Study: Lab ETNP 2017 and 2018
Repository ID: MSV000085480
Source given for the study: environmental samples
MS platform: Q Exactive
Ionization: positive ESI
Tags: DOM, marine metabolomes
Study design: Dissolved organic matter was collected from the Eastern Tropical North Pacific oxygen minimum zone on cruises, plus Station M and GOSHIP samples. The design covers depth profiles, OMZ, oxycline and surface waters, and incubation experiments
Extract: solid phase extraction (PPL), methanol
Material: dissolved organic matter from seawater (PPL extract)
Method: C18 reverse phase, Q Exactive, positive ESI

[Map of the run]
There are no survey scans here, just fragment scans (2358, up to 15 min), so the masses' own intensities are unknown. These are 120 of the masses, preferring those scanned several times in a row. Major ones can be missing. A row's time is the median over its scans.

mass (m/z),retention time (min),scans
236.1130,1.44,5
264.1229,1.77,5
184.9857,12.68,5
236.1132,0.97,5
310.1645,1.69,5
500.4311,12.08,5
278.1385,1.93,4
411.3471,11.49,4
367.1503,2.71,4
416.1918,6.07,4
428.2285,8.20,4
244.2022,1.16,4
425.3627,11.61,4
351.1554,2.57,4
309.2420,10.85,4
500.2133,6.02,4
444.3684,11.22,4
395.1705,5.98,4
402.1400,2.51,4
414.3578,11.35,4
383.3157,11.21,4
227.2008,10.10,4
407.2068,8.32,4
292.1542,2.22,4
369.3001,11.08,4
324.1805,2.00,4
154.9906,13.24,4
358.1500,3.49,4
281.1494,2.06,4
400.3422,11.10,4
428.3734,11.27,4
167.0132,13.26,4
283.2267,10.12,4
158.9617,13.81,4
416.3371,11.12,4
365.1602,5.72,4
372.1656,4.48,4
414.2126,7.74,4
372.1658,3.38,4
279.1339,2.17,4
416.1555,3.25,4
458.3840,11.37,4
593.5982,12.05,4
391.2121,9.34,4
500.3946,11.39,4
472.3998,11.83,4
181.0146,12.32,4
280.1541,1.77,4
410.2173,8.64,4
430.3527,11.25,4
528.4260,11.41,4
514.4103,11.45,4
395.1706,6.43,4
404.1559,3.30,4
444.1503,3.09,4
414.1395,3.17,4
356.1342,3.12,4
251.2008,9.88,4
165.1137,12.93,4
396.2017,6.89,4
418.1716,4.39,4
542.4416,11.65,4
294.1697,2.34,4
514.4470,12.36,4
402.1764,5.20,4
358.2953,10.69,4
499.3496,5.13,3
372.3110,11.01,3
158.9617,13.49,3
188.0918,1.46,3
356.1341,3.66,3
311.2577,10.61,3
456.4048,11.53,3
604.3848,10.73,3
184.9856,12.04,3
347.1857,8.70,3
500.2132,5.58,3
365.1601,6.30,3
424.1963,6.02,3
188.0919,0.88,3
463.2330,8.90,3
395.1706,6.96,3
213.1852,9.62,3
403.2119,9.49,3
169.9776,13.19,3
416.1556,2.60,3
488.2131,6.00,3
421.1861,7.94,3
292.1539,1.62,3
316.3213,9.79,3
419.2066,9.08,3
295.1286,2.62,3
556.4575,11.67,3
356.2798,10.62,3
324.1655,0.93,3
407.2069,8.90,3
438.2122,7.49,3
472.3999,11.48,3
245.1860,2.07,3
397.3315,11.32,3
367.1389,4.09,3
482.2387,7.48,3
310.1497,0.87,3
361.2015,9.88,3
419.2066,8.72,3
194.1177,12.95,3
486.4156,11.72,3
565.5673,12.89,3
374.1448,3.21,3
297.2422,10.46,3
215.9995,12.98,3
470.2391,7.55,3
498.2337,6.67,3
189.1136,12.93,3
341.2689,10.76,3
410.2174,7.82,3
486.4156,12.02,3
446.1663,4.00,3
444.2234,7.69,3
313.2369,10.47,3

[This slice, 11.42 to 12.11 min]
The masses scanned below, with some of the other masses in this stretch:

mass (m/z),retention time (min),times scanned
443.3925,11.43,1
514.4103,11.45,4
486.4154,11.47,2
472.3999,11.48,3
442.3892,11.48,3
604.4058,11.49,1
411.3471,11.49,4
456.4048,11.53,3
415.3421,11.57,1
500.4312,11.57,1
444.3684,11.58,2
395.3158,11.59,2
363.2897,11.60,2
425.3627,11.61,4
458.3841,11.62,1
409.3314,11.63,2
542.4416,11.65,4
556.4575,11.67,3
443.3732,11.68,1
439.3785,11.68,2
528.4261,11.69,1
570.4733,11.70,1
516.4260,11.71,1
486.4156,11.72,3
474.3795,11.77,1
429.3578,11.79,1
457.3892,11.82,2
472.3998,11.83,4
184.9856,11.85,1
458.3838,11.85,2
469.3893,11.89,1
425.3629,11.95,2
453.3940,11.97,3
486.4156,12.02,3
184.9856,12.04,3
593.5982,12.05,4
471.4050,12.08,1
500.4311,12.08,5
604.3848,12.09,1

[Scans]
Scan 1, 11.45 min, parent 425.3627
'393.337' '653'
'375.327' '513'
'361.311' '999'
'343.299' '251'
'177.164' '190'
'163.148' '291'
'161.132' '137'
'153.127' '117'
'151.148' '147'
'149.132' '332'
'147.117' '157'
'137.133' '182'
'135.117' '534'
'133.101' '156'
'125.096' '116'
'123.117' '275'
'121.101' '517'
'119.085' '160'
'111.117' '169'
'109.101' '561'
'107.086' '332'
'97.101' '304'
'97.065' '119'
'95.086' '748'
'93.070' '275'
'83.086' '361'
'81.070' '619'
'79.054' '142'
[M+H]+ of C26H48O4; a weak lead is dimethyl tetracos-12-enedioate, COC(=O)CCCCCCCCCCC=CCCCCCCCCCCC(=O)OC or something close to it. (p = 0.51). Class: Fatty Acyls.
Possible structures for C26H48O4 [M+H]+ (probability):
dimethyl tetracos-12-enedioate, COC(=O)CCCCCCCCCCC=CCCCCCCCCCCC(=O)OC, p=0.35
other, p=0.65
Peaks:
79.054: C6H7+
81.070: C6H9+
83.086: C6H11+
93.070: C7H9+
95.086: C7H11+
97.065: C6H9O+
97.101: C7H13+
107.086: C8H11+
109.101: C8H13+
111.117: C8H15+
119.085: C9H11+
121.101: C9H13+
123.117: C9H15+
125.096: C8H13O+
133.101: C10H13+
135.117: C10H15+
137.133: C10H17+
147.117: C11H15+
149.132: C11H17+
151.148: C11H19+
153.127: C10H17O+
161.132: C12H17+
163.148: C12H19+
177.164: C13H21+
343.299: C24H39O+
361.311: C24H41O2+
375.327: C25H43O2+
393.337: C25H45O3+ (loss of CH4O)

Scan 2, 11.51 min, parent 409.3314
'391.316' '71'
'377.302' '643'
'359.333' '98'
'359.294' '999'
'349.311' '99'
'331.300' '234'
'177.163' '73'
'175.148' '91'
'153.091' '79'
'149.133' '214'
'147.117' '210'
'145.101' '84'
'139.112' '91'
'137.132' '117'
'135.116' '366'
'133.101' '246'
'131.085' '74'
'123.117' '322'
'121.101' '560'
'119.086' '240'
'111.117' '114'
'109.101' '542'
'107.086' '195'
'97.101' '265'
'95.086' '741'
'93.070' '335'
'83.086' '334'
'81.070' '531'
Composition C25H45O4+; not identified further. (p = 1.00).
Peaks:
81.070: C6H9+
83.086: C6H11+
93.070: C7H9+
95.086: C7H11+
97.101: C7H13+
107.086: C8H11+
109.101: C8H13+
111.117: C8H15+
119.086: C9H11+
121.101: C9H13+
123.117: C9H15+
131.085: C10H11+
133.101: C10H13+
135.116: C10H15+
137.132: C10H17+
139.112: C9H15O+
145.101: C11H13+
147.117: C11H15+
149.133: C11H17+
153.091: C9H13O2+
175.148: C13H19+
177.163: C13H21+
331.300: C23H39O+ (loss of C2H6O3)
349.311: C23H41O2+ (loss of C2H4O2)
359.294: C24H39O2+

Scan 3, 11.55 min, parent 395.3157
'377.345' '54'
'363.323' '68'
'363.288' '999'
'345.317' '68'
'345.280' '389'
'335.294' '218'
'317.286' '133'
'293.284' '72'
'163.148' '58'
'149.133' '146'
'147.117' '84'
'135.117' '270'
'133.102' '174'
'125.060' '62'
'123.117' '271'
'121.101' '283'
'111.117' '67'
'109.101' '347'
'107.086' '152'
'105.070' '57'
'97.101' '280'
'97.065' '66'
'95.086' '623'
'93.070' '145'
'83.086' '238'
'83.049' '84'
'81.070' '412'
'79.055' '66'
Composition C24H43O4+; not identified further. (p = 0.99).
Peaks:
79.055: C6H7+
81.070: C6H9+
83.049: C5H7O+
83.086: C6H11+
93.070: C7H9+
95.086: C7H11+
97.065: C6H9O+
97.101: C7H13+
105.070: C8H9+
107.086: C8H11+
109.101: C8H13+
111.117: C8H15+
121.101: C9H13+
123.117: C9H15+
125.060: C7H9O2+
133.102: C10H13+
135.117: C10H15+
147.117: C11H15+
149.133: C11H17+
163.148: C12H19+
293.284: C20H37O+ (loss of C4H6O3)
317.286: C22H37O+ (loss of C2H6O3)
335.294: C22H39O2+ (loss of C2H4O2)
345.280: C23H37O2+
363.288: C23H39O3+ (loss of CH4O)

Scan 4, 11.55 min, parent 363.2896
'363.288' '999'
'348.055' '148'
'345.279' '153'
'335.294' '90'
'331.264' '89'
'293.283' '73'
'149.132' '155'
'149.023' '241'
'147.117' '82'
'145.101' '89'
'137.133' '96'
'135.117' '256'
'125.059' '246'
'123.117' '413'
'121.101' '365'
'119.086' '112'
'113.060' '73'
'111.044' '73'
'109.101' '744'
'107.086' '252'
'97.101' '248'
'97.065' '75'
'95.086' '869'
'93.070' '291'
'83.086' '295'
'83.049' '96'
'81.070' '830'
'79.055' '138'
Composition C23H39O3+; not identified further. (p = 0.95).
Peaks:
79.055: C6H7+
81.070: C6H9+
83.049: C5H7O+
83.086: C6H11+
93.070: C7H9+
95.086: C7H11+
97.065: C6H9O+
97.101: C7H13+
107.086: C8H11+
109.101: C8H13+
111.044: C6H7O2+
113.060: C6H9O2+
119.086: C9H11+
121.101: C9H13+
123.117: C9H15+
125.059: C7H9O2+
135.117: C10H15+
137.133: C10H17+
145.101: C11H13+
147.117: C11H15+
149.132: C11H17+
293.283: C20H37O+ (loss of C3H2O2)
331.264: C22H35O2+ (loss of CH4O)
335.294: C22H39O2+ (loss of CO)
345.279: C23H37O2+ (loss of H2O)
363.288: C23H39O3+ (precursor)

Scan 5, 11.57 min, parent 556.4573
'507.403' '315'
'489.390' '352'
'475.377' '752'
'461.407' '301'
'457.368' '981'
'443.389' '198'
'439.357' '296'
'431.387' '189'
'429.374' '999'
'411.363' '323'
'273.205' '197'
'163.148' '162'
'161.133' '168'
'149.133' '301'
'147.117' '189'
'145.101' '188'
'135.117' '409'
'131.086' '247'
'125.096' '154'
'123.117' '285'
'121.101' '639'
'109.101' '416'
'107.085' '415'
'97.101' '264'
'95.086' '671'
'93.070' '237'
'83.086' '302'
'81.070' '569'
Composition C32H62NO6+; not identified further. (p = 1.00).
Peaks:
81.070: C6H9+
83.086: C6H11+
93.070: C7H9+
95.086: C7H11+
97.101: C7H13+
107.085: C8H11+
109.101: C8H13+
121.101: C9H13+
123.117: C9H15+
125.096: C8H13O+
131.086: C10H11+
135.117: C10H15+
145.101: C11H13+
147.117: C11H15+
149.133: C11H17+
161.133: C12H17+
163.148: C12H19+
273.205: C15H29O4+
411.363: C29H47O+
429.374: C29H49O2+
431.387: C29H51O2+
439.357: C30H47O2+
443.389: C30H51O2+
457.368: C30H49O3+
475.377: C30H51O4+
507.403: C31H55O5+

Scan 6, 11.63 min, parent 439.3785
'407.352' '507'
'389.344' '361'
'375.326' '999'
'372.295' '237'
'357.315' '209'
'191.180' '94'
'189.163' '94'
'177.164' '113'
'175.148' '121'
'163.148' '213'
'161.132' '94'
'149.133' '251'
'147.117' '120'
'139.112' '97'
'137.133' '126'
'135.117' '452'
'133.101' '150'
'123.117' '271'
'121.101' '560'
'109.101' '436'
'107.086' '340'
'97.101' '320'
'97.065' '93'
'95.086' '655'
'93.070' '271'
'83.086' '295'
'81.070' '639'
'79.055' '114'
Likely formula C27H50O4 ([M+H]+, ion C27H51O4+). (p = 0.98).
Peaks:
79.055: C6H7+
81.070: C6H9+
83.086: C6H11+
93.070: C7H9+
95.086: C7H11+
97.065: C6H9O+
97.101: C7H13+
107.086: C8H11+
109.101: C8H13+
121.101: C9H13+
123.117: C9H15+
133.101: C10H13+
135.117: C10H15+
137.133: C10H17+
139.112: C9H15O+
147.117: C11H15+
149.133: C11H17+
161.132: C12H17+
163.148: C12H19+
175.148: C13H19+
177.164: C13H21+
189.163: C14H21+
191.180: C14H23+
357.315: C25H41O+
375.326: C25H43O2+
389.344: C26H45O2+
407.352: C26H47O3+ (loss of CH4O)

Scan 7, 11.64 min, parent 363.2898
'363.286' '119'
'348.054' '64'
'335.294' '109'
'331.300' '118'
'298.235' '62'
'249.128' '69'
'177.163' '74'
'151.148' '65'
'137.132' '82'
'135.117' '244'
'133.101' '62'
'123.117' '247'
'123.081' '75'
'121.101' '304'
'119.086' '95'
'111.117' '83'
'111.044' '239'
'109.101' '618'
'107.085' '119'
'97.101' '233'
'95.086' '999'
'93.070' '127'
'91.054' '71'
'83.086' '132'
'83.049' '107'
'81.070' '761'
Best ion formula, uncertain: C23H39O3+. A better scan would help confirm this. (p = 0.87).
Possible structures for C23H38O3 [M+H]+ (probability):
CC1(C)C(O)CCC2(C)C1CCC1(C)C2CCC2C(C(=O)O)CCC21C, p=0.16
other, p=0.84
Peaks:
81.070: C6H9+
83.049: C5H7O+
83.086: C6H11+
91.054: C7H7+
93.070: C7H9+
95.086: C7H11+
97.101: C7H13+
107.085: C8H11+
109.101: C8H13+
111.044: C6H7O2+
111.117: C8H15+
119.086: C9H11+
121.101: C9H13+
123.081: C8H11O+
123.117: C9H15+
133.101: C10H13+
135.117: C10H15+
137.132: C10H17+
151.148: C11H19+
177.163: C13H21+ (loss of C10H18O3)
335.294: C22H39O2+ (loss of CO)
363.286: C23H39O3+ (precursor)

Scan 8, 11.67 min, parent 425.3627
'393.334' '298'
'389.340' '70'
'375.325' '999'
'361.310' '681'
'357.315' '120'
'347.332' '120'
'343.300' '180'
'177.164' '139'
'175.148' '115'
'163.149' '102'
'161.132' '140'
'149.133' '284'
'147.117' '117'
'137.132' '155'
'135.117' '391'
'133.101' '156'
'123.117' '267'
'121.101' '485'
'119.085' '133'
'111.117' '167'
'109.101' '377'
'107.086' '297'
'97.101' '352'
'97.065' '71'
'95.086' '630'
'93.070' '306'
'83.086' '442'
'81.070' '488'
[M+H]+ of C26H48O4; a weak lead is dimethyl tetracos-12-enedioate, COC(=O)CCCCCCCCCCC=CCCCCCCCCCCC(=O)OC or something close to it. (p = 0.51). Class: Fatty Acyls.
Possible structures for C26H48O4 [M+H]+ (probability):
dimethyl tetracos-12-enedioate, COC(=O)CCCCCCCCCCC=CCCCCCCCCCCC(=O)OC, p=0.35
other, p=0.65
Peaks:
81.070: C6H9+
83.086: C6H11+
93.070: C7H9+
95.086: C7H11+
97.065: C6H9O+
97.101: C7H13+
107.086: C8H11+
109.101: C8H13+
111.117: C8H15+
119.085: C9H11+
121.101: C9H13+
123.117: C9H15+
133.101: C10H13+
135.117: C10H15+
137.132: C10H17+
147.117: C11H15+
149.133: C11H17+
161.132: C12H17+
163.149: C12H19+
175.148: C13H19+
177.164: C13H21+
343.300: C24H39O+
347.332: C24H43O+ (loss of C2H6O3)
357.315: C25H41O+
361.310: C24H41O2+
375.325: C25H43O2+
389.340: C26H45O2+ (loss of 2 H2O)

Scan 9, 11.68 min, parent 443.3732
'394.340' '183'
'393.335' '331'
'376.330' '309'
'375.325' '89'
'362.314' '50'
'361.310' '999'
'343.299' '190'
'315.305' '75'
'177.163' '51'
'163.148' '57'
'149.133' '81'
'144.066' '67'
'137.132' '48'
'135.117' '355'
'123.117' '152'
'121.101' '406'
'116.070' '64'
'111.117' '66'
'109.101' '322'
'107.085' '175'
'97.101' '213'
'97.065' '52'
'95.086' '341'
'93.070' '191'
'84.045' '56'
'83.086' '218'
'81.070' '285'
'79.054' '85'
Likely formula C26H50O5 ([M+H]+, ion C26H51O5+). (p = 0.97).
Peaks:
79.054: C6H7+
81.070: C6H9+
83.086: C6H11+
93.070: C7H9+
95.086: C7H11+
97.065: C6H9O+
97.101: C7H13+
107.085: C8H11+
109.101: C8H13+
111.117: C8H15+
121.101: C9H13+
123.117: C9H15+
135.117: C10H15+
137.132: C10H17+
149.133: C11H17+
163.148: C12H19+
177.163: C13H21+
315.305: C23H39+
343.299: C24H39O+
361.310: C24H41O2+
375.325: C25H43O2+
393.335: C25H45O3+

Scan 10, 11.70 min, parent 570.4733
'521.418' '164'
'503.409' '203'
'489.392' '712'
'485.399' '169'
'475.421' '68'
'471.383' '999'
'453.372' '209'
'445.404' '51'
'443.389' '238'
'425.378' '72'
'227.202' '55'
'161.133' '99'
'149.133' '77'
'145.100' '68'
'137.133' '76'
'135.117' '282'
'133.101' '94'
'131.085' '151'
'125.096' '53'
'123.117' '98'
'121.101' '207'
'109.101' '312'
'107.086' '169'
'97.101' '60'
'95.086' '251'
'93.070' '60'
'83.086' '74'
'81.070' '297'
Likely formula C33H60O6 ([M+NH4]+, ion C33H64NO6+). (p = 0.99).
Peaks:
81.070: C6H9+
83.086: C6H11+
93.070: C7H9+
95.086: C7H11+
97.101: C7H13+
107.086: C8H11+
109.101: C8H13+
121.101: C9H13+
123.117: C9H15+
125.096: C8H13O+
131.085: C10H11+
133.101: C10H13+
135.117: C10H15+
137.133: C10H17+
145.100: C11H13+
149.133: C11H17+
161.133: C12H17+
227.202: C14H27O2+
425.378: C30H49O+
443.389: C30H51O2+
445.404: C30H53O2+
453.372: C31H49O2+
471.383: C31H51O3+
485.399: C32H53O3+
489.392: C31H53O4+
503.409: C32H55O4+
521.418: C32H57O5+

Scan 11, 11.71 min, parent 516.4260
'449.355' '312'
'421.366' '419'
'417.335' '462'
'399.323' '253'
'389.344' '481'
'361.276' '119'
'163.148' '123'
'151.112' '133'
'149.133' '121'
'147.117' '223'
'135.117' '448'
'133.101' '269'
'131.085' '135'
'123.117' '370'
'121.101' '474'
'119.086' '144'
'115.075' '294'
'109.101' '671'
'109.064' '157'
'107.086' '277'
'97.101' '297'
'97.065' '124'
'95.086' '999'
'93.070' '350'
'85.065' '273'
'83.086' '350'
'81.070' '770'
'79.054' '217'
Likely formula C29H54O6 ([M+NH4]+, ion C29H58NO6+). (p = 0.94).
Peaks:
79.054: C6H7+
81.070: C6H9+
83.086: C6H11+
85.065: C5H9O+
93.070: C7H9+
95.086: C7H11+
97.065: C6H9O+
97.101: C7H13+
107.086: C8H11+
109.064: C7H9O+
109.101: C8H13+
115.075: C6H11O2+
119.086: C9H11+
121.101: C9H13+
123.117: C9H15+
131.085: C10H11+
133.101: C10H13+
135.117: C10H15+
147.117: C11H15+
149.133: C11H17+
151.112: C10H15O+
163.148: C12H19+
389.344: C26H45O2+
417.335: C27H45O3+
421.366: C27H49O3+

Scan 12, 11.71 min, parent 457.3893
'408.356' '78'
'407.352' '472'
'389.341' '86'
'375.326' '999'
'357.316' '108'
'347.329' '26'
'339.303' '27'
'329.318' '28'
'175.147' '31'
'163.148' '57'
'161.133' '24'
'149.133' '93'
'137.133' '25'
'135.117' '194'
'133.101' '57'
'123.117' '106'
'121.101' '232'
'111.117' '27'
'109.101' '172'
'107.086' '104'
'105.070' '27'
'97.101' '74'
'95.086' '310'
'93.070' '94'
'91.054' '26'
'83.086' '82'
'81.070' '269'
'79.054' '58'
Likely formula C27H52O5 ([M+H]+, ion C27H53O5+). (p = 0.98).
Peaks:
79.054: C6H7+
81.070: C6H9+
83.086: C6H11+
93.070: C7H9+
95.086: C7H11+
97.101: C7H13+
107.086: C8H11+
109.101: C8H13+
121.101: C9H13+
123.117: C9H15+
133.101: C10H13+
135.117: C10H15+
149.133: C11H17+
163.148: C12H19+
357.316: C25H41O+
375.326: C25H43O2+
389.341: C26H45O2+
407.352: C26H47O3+

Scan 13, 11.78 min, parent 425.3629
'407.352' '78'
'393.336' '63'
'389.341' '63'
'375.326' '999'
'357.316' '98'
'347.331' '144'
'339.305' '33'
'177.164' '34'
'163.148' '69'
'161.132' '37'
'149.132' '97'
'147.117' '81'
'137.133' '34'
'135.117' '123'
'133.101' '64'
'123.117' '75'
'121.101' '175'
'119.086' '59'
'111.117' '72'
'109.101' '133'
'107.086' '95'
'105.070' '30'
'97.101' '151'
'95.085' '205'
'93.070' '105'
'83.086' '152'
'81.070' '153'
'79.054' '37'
Appears at about the same time as scan 9, and together they fit one molecule, C26H50O5, as [M+H]+ there and [M+H-H2O]+ here. From this scan alone: [M+H]+ of C26H48O4; a weak lead is dimethyl tetracos-12-enedioate, COC(=O)CCCCCCCCCCC=CCCCCCCCCCCC(=O)OC or something close to it. (p = 0.50). Class: Fatty Acyls.
Possible structures for C26H48O4 [M+H]+ (probability):
dimethyl tetracos-12-enedioate, COC(=O)CCCCCCCCCCC=CCCCCCCCCCCC(=O)OC, p=0.35
other, p=0.65
Peaks:
81.070: C6H9+
83.086: C6H11+
93.070: C7H9+
95.085: C7H11+
97.101: C7H13+
107.086: C8H11+
109.101: C8H13+
111.117: C8H15+
119.086: C9H11+
121.101: C9H13+
123.117: C9H15+
133.101: C10H13+
135.117: C10H15+
147.117: C11H15+
149.132: C11H17+
163.148: C12H19+
347.331: C24H43O+ (loss of C2H6O3)
357.316: C25H41O+
375.326: C25H43O2+
389.341: C26H45O2+ (loss of 2 H2O)
393.336: C25H45O3+ (loss of CH4O)
407.352: C26H47O3+ (loss of H2O)

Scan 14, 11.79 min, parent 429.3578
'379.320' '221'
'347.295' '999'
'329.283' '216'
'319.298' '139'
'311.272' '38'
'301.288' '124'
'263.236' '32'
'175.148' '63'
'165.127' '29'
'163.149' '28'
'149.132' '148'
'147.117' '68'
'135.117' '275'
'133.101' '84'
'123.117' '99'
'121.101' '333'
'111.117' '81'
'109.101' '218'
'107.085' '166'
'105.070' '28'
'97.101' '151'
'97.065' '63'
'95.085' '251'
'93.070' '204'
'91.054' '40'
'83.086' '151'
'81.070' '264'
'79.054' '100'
Likely formula C25H48O5 ([M+H]+, ion C25H49O5+). (p = 0.99). Class: Fatty Acyls.
Peaks:
79.054: C6H7+
81.070: C6H9+
83.086: C6H11+
93.070: C7H9+
95.085: C7H11+
97.065: C6H9O+
97.101: C7H13+
107.085: C8H11+
109.101: C8H13+
111.117: C8H15+
121.101: C9H13+
123.117: C9H15+
133.101: C10H13+
135.117: C10H15+
147.117: C11H15+
149.132: C11H17+
175.148: C13H19+
301.288: C22H37+
319.298: C22H39O+
329.283: C23H37O+
347.295: C23H39O2+
379.320: C24H43O3+

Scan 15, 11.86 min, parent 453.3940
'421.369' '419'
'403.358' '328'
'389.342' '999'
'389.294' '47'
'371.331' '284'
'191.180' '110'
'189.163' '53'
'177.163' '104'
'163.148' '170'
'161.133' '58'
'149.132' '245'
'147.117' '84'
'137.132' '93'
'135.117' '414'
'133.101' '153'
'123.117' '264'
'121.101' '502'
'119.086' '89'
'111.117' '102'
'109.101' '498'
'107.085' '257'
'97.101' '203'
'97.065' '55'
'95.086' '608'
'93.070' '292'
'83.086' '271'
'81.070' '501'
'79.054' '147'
Likely formula C28H52O4 ([M+H]+, ion C28H53O4+). (p = 0.99). Class: Fatty Acyls.
Possible structures for C28H52O4 [M+H]+ (probability):
dimethyl hexacos-13-enedioate, COC(=O)CCCCCCCCCCCC=CCCCCCCCCCCCC(=O)OC, p=0.45
other, p=0.55
Peaks:
79.054: C6H7+
81.070: C6H9+
83.086: C6H11+
93.070: C7H9+
95.086: C7H11+
97.065: C6H9O+
97.101: C7H13+
107.085: C8H11+
109.101: C8H13+
111.117: C8H15+
119.086: C9H11+
121.101: C9H13+
123.117: C9H15+
133.101: C10H13+
135.117: C10H15+
137.132: C10H17+
147.117: C11H15+
149.132: C11H17+
161.133: C12H17+
163.148: C12H19+
177.163: C13H21+
189.163: C14H21+
191.180: C14H23+
371.331: C26H43O+
389.342: C26H45O2+
403.358: C27H47O2+
421.369: C27H49O3+ (loss of CH4O)

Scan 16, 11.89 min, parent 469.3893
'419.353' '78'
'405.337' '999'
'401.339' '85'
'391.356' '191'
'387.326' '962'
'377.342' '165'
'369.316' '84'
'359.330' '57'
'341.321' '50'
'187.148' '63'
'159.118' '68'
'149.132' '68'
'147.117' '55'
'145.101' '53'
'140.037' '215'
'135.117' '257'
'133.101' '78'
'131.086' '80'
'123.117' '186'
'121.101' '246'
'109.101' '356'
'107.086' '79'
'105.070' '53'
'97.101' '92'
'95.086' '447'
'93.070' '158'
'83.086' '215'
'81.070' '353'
Best ion formula, uncertain: C28H53O5+. Another ion of the same compound would help confirm this. (p = 0.90).
Peaks:
81.070: C6H9+
83.086: C6H11+
93.070: C7H9+
95.086: C7H11+
97.101: C7H13+
105.070: C8H9+
107.086: C8H11+
109.101: C8H13+
121.101: C9H13+
123.117: C9H15+
131.086: C10H11+
133.101: C10H13+
135.117: C10H15+
145.101: C11H13+
147.117: C11H15+
149.132: C11H17+
159.118: C12H15+
187.148: C14H19+
341.321: C25H41+
359.330: C25H43O+
369.316: C26H41O+
377.342: C25H45O2+ (loss of C3H8O3)
387.326: C26H43O2+
391.356: C26H47O2+ (loss of C2H6O3)
401.339: C27H45O2+
405.337: C26H45O3+
419.353: C27H47O3+

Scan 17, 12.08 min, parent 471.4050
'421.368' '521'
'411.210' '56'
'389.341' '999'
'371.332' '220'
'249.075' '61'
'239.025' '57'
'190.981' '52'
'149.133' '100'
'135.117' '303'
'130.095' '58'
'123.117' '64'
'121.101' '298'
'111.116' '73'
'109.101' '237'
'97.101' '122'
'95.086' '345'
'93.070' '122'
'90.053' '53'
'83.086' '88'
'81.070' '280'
Best ion formula, uncertain: C28H55O5+. (p = 0.80).
Peaks:
81.070: C6H9+
83.086: C6H11+
93.070: C7H9+
95.086: C7H11+
97.101: C7H13+
109.101: C8H13+
111.116: C8H15+
121.101: C9H13+
123.117: C9H15+
135.117: C10H15+
149.133: C11H17+
371.332: C26H43O+
389.341: C26H45O2+
421.368: C27H49O3+

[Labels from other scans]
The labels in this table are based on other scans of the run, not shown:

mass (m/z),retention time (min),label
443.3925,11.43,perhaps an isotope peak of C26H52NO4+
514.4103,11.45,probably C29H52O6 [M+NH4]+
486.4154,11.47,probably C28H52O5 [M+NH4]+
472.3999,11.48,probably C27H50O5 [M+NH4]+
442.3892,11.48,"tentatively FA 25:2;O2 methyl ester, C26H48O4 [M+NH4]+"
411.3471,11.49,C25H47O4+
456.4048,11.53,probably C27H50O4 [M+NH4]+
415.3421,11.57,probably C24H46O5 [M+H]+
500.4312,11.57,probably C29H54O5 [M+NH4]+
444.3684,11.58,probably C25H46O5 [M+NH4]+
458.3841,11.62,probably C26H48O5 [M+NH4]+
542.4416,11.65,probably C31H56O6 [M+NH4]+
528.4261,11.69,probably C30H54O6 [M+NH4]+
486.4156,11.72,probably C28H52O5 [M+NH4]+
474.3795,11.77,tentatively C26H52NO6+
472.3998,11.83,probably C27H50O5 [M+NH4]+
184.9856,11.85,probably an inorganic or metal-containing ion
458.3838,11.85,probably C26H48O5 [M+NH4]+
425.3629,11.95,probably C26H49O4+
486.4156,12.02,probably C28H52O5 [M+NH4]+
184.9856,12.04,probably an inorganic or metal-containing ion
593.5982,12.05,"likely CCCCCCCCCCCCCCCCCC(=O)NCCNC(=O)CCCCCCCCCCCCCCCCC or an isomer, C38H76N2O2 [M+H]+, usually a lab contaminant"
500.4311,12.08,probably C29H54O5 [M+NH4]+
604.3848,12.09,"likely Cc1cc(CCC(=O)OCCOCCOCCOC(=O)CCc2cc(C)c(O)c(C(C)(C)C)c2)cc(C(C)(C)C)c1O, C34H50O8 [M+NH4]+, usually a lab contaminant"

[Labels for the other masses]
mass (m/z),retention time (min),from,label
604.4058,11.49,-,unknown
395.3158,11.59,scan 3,C24H43O4+
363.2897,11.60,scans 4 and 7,C23H39O3+
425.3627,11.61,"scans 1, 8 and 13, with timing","tentatively dimethyl tetracos-12-enedioate or an isomer, C26H48O4 [M+H]+, though it may just be [M+H-H2O]+ of the molecule that gives 443.3732 (C26H50O5)"
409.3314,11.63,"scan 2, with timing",probably [M+H-H2O]+ of the molecule that gives 444.3684 (C25H46O5)
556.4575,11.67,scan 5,C32H62NO6+
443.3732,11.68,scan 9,probably C26H50O5 [M+H]+
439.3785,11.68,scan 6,probably C27H50O4 [M+H]+
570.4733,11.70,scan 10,probably C33H60O6 [M+NH4]+
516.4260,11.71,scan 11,probably C29H54O6 [M+NH4]+
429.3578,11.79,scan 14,probably C25H48O5 [M+H]+
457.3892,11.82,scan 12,probably C27H52O5 [M+H]+
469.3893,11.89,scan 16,tentatively C28H53O5+
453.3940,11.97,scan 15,probably C28H52O4 [M+H]+
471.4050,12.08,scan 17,tentatively C28H55O5+

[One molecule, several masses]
- At 11.58 min, 2 masses probably come from one molecule, C25H46O5: 444.3684 [M+NH4]+ and 409.3314 [M+H-H2O]+.